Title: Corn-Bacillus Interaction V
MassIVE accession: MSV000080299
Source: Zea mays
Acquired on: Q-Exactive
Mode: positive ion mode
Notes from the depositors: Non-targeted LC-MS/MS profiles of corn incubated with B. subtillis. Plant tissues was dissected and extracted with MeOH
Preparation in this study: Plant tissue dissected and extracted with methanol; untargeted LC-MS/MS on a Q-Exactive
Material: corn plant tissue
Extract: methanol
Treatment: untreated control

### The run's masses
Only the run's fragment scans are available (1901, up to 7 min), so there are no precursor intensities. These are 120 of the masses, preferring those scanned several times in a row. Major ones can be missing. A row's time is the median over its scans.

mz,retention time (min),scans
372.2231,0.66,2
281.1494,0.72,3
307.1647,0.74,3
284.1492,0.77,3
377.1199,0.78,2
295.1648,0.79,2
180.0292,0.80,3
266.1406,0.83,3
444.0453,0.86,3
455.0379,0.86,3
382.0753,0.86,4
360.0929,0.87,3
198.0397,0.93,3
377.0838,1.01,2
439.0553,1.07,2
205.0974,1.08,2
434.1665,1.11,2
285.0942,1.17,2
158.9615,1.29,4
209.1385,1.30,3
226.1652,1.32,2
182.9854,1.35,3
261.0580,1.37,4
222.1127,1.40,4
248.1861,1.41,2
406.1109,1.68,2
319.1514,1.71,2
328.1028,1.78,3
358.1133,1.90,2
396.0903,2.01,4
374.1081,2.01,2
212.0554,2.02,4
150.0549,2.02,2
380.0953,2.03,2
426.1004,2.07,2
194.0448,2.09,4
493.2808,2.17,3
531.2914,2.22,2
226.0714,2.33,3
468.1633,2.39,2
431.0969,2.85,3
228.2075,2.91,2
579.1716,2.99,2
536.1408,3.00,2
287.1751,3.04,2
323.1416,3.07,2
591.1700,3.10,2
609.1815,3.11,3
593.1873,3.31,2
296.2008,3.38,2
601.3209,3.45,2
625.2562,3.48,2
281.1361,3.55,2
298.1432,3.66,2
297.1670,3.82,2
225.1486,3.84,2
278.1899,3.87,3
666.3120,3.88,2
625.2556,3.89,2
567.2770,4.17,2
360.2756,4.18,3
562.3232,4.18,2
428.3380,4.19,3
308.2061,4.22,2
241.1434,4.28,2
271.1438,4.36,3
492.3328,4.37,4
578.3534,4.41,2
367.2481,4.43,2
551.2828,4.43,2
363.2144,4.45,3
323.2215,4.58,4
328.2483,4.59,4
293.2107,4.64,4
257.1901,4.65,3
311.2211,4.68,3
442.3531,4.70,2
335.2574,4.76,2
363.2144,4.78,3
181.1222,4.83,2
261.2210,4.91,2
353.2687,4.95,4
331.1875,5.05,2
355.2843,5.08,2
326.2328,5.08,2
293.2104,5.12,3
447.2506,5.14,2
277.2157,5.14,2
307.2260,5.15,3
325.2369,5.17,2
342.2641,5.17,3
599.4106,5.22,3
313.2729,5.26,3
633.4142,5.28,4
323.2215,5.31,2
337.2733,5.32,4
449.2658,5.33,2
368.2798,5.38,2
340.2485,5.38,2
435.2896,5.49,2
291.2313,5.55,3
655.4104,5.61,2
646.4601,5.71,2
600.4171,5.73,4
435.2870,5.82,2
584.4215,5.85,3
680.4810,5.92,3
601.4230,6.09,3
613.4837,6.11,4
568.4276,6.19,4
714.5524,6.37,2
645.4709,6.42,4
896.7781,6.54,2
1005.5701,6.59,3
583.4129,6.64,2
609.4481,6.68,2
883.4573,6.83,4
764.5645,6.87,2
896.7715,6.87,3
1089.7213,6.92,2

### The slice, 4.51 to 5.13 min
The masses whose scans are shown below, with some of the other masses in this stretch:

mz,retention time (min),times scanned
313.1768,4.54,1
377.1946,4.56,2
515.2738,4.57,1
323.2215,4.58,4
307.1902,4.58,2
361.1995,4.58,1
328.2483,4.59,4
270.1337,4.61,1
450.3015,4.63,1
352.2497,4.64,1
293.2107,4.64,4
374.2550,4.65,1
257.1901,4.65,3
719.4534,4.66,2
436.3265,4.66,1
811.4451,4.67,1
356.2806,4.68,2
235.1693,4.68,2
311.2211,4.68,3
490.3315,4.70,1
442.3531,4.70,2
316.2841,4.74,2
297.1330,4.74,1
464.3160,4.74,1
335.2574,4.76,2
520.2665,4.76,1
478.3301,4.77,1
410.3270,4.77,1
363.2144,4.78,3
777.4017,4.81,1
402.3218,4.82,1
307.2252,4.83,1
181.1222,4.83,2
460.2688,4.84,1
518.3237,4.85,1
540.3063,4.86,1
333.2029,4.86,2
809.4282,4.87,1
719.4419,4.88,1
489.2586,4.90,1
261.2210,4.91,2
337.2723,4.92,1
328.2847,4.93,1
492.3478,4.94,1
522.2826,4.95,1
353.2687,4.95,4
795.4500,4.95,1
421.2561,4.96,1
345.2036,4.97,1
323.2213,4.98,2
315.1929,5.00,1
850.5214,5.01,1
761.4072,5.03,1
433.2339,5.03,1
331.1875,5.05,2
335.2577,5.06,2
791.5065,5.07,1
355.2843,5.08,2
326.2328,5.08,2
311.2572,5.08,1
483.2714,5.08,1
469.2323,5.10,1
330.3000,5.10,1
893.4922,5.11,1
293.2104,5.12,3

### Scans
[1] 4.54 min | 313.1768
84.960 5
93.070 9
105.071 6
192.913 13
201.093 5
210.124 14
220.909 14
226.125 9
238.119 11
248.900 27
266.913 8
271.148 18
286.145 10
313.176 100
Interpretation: Ion formula C18H26NaO3+; adduct and structure open. This ion alone may not settle the call.

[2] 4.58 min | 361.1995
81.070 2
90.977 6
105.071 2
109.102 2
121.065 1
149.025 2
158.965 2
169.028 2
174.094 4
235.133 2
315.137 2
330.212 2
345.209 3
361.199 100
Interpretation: Ion formula C21H29O5+; adduct and structure open. A better scan would help confirm this.

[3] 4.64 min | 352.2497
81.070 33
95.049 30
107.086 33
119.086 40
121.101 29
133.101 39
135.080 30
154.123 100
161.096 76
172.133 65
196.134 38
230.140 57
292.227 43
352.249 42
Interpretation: Best ion formula, uncertain: C20H34NO4+. This spectrum alone may not be enough to confirm it.
Annotated peaks:
352.249 C20H34NO4+ (precursor)
292.227 C18H30NO2+ (C2H4O2 lost)
230.140 C11H20NO4+ (C9H14 lost)
196.134 C11H18NO2+ (C9H16O2 lost)
172.133 C9H18NO2+ (C11H16O2 lost)
161.096 C11H13O+ (C9H21NO3 lost)
154.123 C9H16NO+ (C11H18O3 lost)
135.080 C9H11O+
133.101 C10H13+
119.086 C9H11+
107.086 C8H11+
95.049 C6H7O+
81.070 C6H9+

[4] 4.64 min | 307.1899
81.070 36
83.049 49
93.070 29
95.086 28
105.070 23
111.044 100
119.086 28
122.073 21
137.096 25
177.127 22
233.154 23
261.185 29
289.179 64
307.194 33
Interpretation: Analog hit: FA 18:2;O3 | [M+H-2H2O]+ | delta +13.9793 | +O -H2. That gives C18H27O4+. Treat the relationship as a lead only.
Annotated peaks:
307.194 C18H27O4+ (precursor)
289.179 C18H25O3+ (H2O lost)
261.185 C17H25O2+ (CH2O2 lost)
137.096 C9H13O+ (C9H14O3 lost)
119.086 C9H11+ (C9H16O4 lost)
111.044 C6H7O2+ (C12H20O2 lost)
105.070 C8H9+
95.086 C7H11+
93.070 C7H9+
83.049 C5H7O+
81.070 C6H9+

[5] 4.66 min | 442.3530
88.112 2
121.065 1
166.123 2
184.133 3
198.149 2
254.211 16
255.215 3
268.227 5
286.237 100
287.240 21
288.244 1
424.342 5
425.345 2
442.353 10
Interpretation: Best ion formula, uncertain: C25H48NO5+.
Annotated peaks:
442.353 C25H48NO5+ (precursor)
424.342 C25H46NO4+ (H2O lost)
286.237 C16H32NO3+ (C9H16O2 lost)
268.227 C16H30NO2+ (C9H18O3 lost)
254.211 C15H28NO2+ (C10H20O3 lost)

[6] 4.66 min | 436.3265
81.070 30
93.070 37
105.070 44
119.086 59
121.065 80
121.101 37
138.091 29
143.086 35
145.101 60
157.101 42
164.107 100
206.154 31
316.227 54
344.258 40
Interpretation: Candidate ion formulas, none certain: C22H46NO7+, score 0.40. By mass alone: 157.101 C12H13+, 145.101 C11H13+, 143.086 C11H11+, 119.086 C9H11+, 105.070 C8H9+, 93.070 C7H9+, 81.070 C6H9+.

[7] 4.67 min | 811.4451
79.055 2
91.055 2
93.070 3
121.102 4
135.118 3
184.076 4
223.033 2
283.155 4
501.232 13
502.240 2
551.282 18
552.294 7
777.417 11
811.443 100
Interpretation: By mass alone: 93.070 C7H9+, 91.055 C7H7+, 79.055 C6H7+.

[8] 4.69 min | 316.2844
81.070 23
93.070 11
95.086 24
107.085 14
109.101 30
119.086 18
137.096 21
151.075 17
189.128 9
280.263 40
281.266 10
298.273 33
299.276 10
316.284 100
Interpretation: C18H38NO3+; most likely C18H37NO3 as [M+H]+. No structure assigned.
Annotated peaks:
316.284 C18H38NO3+ (precursor)
298.273 C18H36NO2+ (H2O lost)
280.263 C18H34NO+ (2 H2O lost)
137.096 C9H13O+
119.086 C9H11+
109.101 C8H13+
107.085 C8H11+
95.086 C7H11+
93.070 C7H9+
81.070 C6H9+

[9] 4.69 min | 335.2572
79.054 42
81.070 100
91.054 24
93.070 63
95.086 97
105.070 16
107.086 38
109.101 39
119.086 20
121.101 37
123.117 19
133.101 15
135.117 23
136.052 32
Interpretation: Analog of FA 20:3; mass difference +27.9949, +CO. Likely C21H34O3, observed as [M+H]+. Treat the relationship as a lead only.
Annotated peaks:
135.117 C10H15+
133.101 C10H13+
123.117 C9H15+
119.086 C9H11+
109.101 C8H13+
107.086 C8H11+
105.070 C8H9+
95.086 C7H11+
93.070 C7H9+
91.054 C7H7+
81.070 C6H9+
79.054 C6H7+

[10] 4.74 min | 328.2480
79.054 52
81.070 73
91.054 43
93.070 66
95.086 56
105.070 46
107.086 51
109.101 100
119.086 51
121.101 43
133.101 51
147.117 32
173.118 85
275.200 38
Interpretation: C18H34NO4+; most likely C18H30O4 as [M+NH4]+. No structure assigned.
Annotated peaks:
275.200 C18H27O2+ (2 H2O + NH3 lost)
173.118 C9H17O3+ (C9H17NO lost)
147.117 C11H15+
133.101 C10H13+
119.086 C9H11+
109.101 C8H13+
107.086 C8H11+
105.070 C8H9+
95.086 C7H11+
93.070 C7H9+
91.054 C7H7+
81.070 C6H9+
79.054 C6H7+

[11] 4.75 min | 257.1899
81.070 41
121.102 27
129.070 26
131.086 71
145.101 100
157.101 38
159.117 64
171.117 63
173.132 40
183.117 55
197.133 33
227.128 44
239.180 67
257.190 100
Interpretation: Ion formula C18H25O+; adduct and structure open.
Annotated peaks:
257.190 C18H25O+ (precursor)
239.180 C18H23+ (H2O lost)
197.133 C15H17+ (C3H8O lost)
183.117 C14H15+ (C4H10O lost)
173.132 C13H17+ (C5H8O lost)
171.117 C13H15+ (C5H10O lost)
159.117 C12H15+ (C6H10O lost)
157.101 C12H13+ (C6H12O lost)
145.101 C11H13+ (C7H12O lost)
131.086 C10H11+ (C8H14O lost)
129.070 C10H9+ (C8H16O lost)
81.070 C6H9+ (C12H16O lost)

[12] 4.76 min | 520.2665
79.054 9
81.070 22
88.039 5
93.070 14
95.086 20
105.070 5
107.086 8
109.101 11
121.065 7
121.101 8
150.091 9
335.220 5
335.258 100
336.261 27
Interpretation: Ion formula C24H43NO9P+; adduct and structure open. Class: Glycerophospholipids.
Annotated peaks:
335.258 C21H35O3+ (C3H8NO6P lost)
335.220 C20H31O4+ (C4H12NO5P lost)
150.091 C9H12NO+
121.065 C8H9O+
109.101 C8H13+
107.086 C8H11+
105.070 C8H9+
95.086 C7H11+
93.070 C7H9+
88.039 C3H6NO2+
81.070 C6H9+
79.054 C6H7+

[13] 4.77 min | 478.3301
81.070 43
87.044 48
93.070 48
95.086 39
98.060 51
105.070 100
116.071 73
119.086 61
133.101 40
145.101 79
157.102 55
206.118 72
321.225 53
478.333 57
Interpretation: Candidate ion formulas, none certain: C26H44N3O5+, score 0.22. By mass alone: 157.102 C12H13+, 145.101 C11H13+, 133.101 C10H13+, 119.086 C9H11+, 116.071 C5H10NO2+, 105.070 C8H9+, 95.086 C7H11+, 93.070 C7H9+, 87.044 C4H7O2+, 81.070 C6H9+.

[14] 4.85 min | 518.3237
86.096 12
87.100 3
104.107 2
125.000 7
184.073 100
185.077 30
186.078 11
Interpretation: Probably LPC 18:3, C26H48NO7P, as [M+H]+.
Annotated peaks:
184.073 C5H15NO4P+
125.000 C2H6O4P+
86.096 C5H12N+

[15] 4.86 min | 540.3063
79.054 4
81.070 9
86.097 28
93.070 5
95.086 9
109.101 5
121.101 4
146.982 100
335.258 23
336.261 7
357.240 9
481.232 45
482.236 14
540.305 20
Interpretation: Comes out with scan 14, and together they fit one molecule, C26H48NO7P, as [M+H]+ there and [M+Na]+ here. So this ion is probably C26H48NNaO7P+.
Annotated peaks:
540.305 C26H48NNaO7P+ (precursor)
481.232 C23H39NaO7P+ (C3H9N lost)
335.258 C21H35O3+
146.982 C2H5NaO4P+
109.101 C8H13+
95.086 C7H11+
93.070 C7H9+
86.097 C5H12N+
81.070 C6H9+
79.054 C6H7+

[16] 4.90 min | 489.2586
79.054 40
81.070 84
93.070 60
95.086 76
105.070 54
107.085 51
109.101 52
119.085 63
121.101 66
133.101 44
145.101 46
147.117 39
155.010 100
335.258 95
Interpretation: Best ion formula, uncertain: C24H42O8P+. This ion alone may not settle the call.
Annotated peaks:
335.258 C21H35O3+ (C3H7O5P lost)
155.010 C3H8O5P+
147.117 C11H15+
145.101 C11H13+
133.101 C10H13+
119.085 C9H11+
109.101 C8H13+
107.085 C8H11+
105.070 C8H9+
95.086 C7H11+
93.070 C7H9+
81.070 C6H9+
79.054 C6H7+

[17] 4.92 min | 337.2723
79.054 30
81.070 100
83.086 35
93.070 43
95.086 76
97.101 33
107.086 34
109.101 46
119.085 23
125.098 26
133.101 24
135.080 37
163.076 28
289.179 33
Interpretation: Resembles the [M+H]+ spectrum of FA 20:2 (m/z 309.2788); the precursor differs by +CO. That gives C21H36O3 ([M+H]+). The formula is firmer than the structure.
Annotated peaks:
135.080 C9H11O+
133.101 C10H13+
119.085 C9H11+
109.101 C8H13+
107.086 C8H11+
97.101 C7H13+
95.086 C7H11+
93.070 C7H9+
83.086 C6H11+
81.070 C6H9+
79.054 C6H7+

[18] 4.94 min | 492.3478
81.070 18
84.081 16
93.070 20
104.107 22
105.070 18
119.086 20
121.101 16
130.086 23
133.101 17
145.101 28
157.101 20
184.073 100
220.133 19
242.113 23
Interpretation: By mass alone: 157.101 C12H13+, 145.101 C11H13+, 133.101 C10H13+, 119.086 C9H11+, 105.070 C8H9+, 104.107 C5H14NO+, 93.070 C7H9+, 84.081 C5H10N+, 81.070 C6H9+. Possible markers: 104.107 (choline), 84.081 (lysine or pipecolate immonium).

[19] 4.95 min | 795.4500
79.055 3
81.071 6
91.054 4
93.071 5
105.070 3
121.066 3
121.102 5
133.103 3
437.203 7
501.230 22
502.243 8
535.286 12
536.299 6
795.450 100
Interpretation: By mass alone: 121.066 C8H9O+, 105.070 C8H9+, 93.071 C7H9+, 91.054 C7H7+, 81.071 C6H9+, 79.055 C6H7+. Possible markers: 91.054 (benzyl or tropylium).

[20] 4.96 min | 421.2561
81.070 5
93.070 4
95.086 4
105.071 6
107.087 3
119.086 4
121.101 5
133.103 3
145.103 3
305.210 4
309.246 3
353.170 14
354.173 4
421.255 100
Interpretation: By mass alone: 119.086 C9H11+, 95.086 C7H11+, 93.070 C7H9+, 81.070 C6H9+.

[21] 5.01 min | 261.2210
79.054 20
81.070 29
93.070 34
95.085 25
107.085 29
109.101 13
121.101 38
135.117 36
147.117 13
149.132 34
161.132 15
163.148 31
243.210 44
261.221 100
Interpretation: Ion formula C18H29O+; adduct and structure open. Class: Fatty Acyls.
Annotated peaks:
261.221 C18H29O+ (precursor)
243.210 C18H27+ (H2O lost)
163.148 C12H19+ (C6H10O lost)
161.132 C12H17+ (C6H12O lost)
149.132 C11H17+ (C7H12O lost)
147.117 C11H15+ (C7H14O lost)
135.117 C10H15+ (C8H14O lost)
109.101 C8H13+ (C10H16O lost)
107.085 C8H11+ (C10H18O lost)
95.085 C7H11+ (C11H18O lost)
93.070 C7H9+ (C11H20O lost)
81.070 C6H9+ (C12H20O lost)
79.054 C6H7+ (C12H22O lost)

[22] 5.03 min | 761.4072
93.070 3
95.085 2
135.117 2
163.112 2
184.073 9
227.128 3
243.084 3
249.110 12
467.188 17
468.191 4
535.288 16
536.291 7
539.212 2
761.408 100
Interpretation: By mass alone: 135.117 C10H15+, 95.085 C7H11+, 93.070 C7H9+.

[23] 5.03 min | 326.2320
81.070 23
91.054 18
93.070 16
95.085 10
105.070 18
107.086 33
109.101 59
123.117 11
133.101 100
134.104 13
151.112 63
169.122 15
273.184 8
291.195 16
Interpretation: C18H32NO4+; most likely C18H28O4 as [M+NH4]+. No structure assigned.
Annotated peaks:
291.195 C18H27O3+ (H2O + NH3 lost)
273.184 C18H25O2+ (2 H2O + NH3 lost)
169.122 C10H17O2+ (C8H15NO2 lost)
151.112 C10H15O+ (C8H17NO3 lost)
133.101 C10H13+ (C8H19NO4 lost)
123.117 C9H15+
109.101 C8H13+
107.086 C8H11+
105.070 C8H9+
95.085 C7H11+
93.070 C7H9+
91.054 C7H7+
81.070 C6H9+

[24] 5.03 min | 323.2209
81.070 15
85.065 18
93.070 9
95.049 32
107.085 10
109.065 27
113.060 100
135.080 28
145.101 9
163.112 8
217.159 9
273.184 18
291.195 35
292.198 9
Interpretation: Ion formula C19H31O4+; adduct and structure open.
Annotated peaks:
291.195 C18H27O3+ (CH4O lost)
273.184 C18H25O2+
217.159 C15H21O+ (C4H10O3 lost)
163.112 C11H15O+ (C8H16O3 lost)
145.101 C11H13+ (C8H18O4 lost)
135.080 C9H11O+ (C10H20O3 lost)
113.060 C6H9O2+
109.065 C7H9O+
107.085 C8H11+
95.049 C6H7O+
93.070 C7H9+
85.065 C5H9O+
81.070 C6H9+

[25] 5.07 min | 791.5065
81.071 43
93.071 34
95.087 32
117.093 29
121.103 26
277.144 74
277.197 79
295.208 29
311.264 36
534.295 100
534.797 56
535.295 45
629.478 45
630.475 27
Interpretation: Not annotated.

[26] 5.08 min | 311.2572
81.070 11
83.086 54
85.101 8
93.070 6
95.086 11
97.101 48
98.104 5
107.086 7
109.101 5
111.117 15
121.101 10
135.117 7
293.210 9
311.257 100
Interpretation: Ion formula C19H35O3+; adduct and structure open. Class: Glycerolipids.
Annotated peaks:
311.257 C19H35O3+ (precursor)
135.117 C10H15+ (C9H20O3 lost)
111.117 C8H15+
109.101 C8H13+
107.086 C8H11+
97.101 C7H13+
95.086 C7H11+
93.070 C7H9+
85.101 C6H13+
83.086 C6H11+
81.070 C6H9+

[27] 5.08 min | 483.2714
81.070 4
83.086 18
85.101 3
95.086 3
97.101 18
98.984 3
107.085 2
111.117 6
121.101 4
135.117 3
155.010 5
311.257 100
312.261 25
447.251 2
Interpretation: C22H44O9P+; most likely C22H43O9P as [M+H]+. No structure assigned. Class: Glycerophospholipids.
Annotated peaks:
311.257 C19H35O3+ (C3H9O6P lost)
155.010 C3H8O5P+
111.117 C8H15+
97.101 C7H13+
83.086 C6H11+

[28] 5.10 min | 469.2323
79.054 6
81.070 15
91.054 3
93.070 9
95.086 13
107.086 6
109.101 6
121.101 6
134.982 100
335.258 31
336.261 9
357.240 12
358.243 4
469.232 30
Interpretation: C22H39NaO7P+; most likely C22H39O7P as [M+Na]+. No structure assigned.
Annotated peaks:
469.232 C22H39NaO7P+ (precursor)
134.982 CH5NaO4P+
109.101 C8H13+
107.086 C8H11+
95.086 C7H11+
93.070 C7H9+
81.070 C6H9+
79.054 C6H7+

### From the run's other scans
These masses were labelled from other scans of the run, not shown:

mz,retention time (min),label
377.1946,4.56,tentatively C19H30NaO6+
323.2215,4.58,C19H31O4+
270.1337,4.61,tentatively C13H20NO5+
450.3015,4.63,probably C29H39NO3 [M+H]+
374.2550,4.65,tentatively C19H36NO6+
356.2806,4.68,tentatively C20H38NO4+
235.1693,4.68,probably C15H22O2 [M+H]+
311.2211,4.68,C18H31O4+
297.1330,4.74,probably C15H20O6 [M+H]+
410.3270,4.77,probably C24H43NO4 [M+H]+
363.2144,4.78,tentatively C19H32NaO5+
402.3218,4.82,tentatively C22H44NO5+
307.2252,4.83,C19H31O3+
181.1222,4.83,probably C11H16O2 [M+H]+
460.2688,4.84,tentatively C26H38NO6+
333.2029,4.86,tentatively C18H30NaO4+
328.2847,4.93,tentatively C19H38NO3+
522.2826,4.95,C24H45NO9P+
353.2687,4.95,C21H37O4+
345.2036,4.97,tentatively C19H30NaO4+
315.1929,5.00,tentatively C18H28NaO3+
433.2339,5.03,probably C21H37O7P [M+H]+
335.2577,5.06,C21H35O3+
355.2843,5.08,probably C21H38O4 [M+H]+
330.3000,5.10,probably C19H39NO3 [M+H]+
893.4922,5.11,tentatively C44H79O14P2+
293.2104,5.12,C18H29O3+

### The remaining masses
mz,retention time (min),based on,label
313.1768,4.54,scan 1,probably C18H26NaO3+
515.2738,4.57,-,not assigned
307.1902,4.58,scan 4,C18H27O4+
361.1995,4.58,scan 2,probably C21H29O5+
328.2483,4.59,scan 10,probably C18H30O4 [M+NH4]+
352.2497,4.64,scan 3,tentatively C20H34NO4+
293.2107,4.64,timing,probably [M+H-H2O]+ of the molecule that gives 328.2483 (C18H30O4)
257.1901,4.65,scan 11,C18H25O+
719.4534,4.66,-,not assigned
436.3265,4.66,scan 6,not assigned
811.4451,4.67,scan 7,not assigned
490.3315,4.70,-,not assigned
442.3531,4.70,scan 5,tentatively C25H48NO5+
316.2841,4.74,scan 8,probably C18H37NO3 [M+H]+
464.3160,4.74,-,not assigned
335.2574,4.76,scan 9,probably C21H34O3 [M+H]+
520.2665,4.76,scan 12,C24H43NO9P+
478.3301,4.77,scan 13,not assigned
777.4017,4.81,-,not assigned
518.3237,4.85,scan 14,"likely LPC 18:3, C26H48NO7P [M+H]+"
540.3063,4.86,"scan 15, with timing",probably [M+Na]+ of the molecule that gives 518.3237 (likely LPC 18:3)
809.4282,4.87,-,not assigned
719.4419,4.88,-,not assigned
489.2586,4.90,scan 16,tentatively C24H42O8P+
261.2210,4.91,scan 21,C18H29O+
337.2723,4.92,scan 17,probably C21H36O3 [M+H]+
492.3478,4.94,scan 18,not assigned
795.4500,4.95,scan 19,not assigned
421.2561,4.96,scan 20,not assigned
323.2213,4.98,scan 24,C19H31O4+
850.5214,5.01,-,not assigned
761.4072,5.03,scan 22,not assigned
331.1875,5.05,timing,probably [M+Na]+ of the molecule that gives 326.2328 (C18H28O4)
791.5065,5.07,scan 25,not assigned
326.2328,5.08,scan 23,probably C18H28O4 [M+NH4]+
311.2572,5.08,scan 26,C19H35O3+
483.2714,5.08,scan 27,probably C22H43O9P [M+H]+
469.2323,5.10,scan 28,probably C22H39O7P [M+Na]+

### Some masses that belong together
- At 4.59 min, 2 masses probably come from one molecule, C18H30O4: 328.2483 [M+NH4]+ and 293.2107 [M+H-H2O]+.
- At 4.85 min, 2 masses probably come from one molecule, likely LPC 18:3 (C26H48NO7P): 518.3237 [M+H]+ and 540.3063 [M+Na]+.
- At 5.08 min, 2 masses probably come from one molecule, C18H28O4: 326.2328 [M+NH4]+ and 331.1875 [M+Na]+.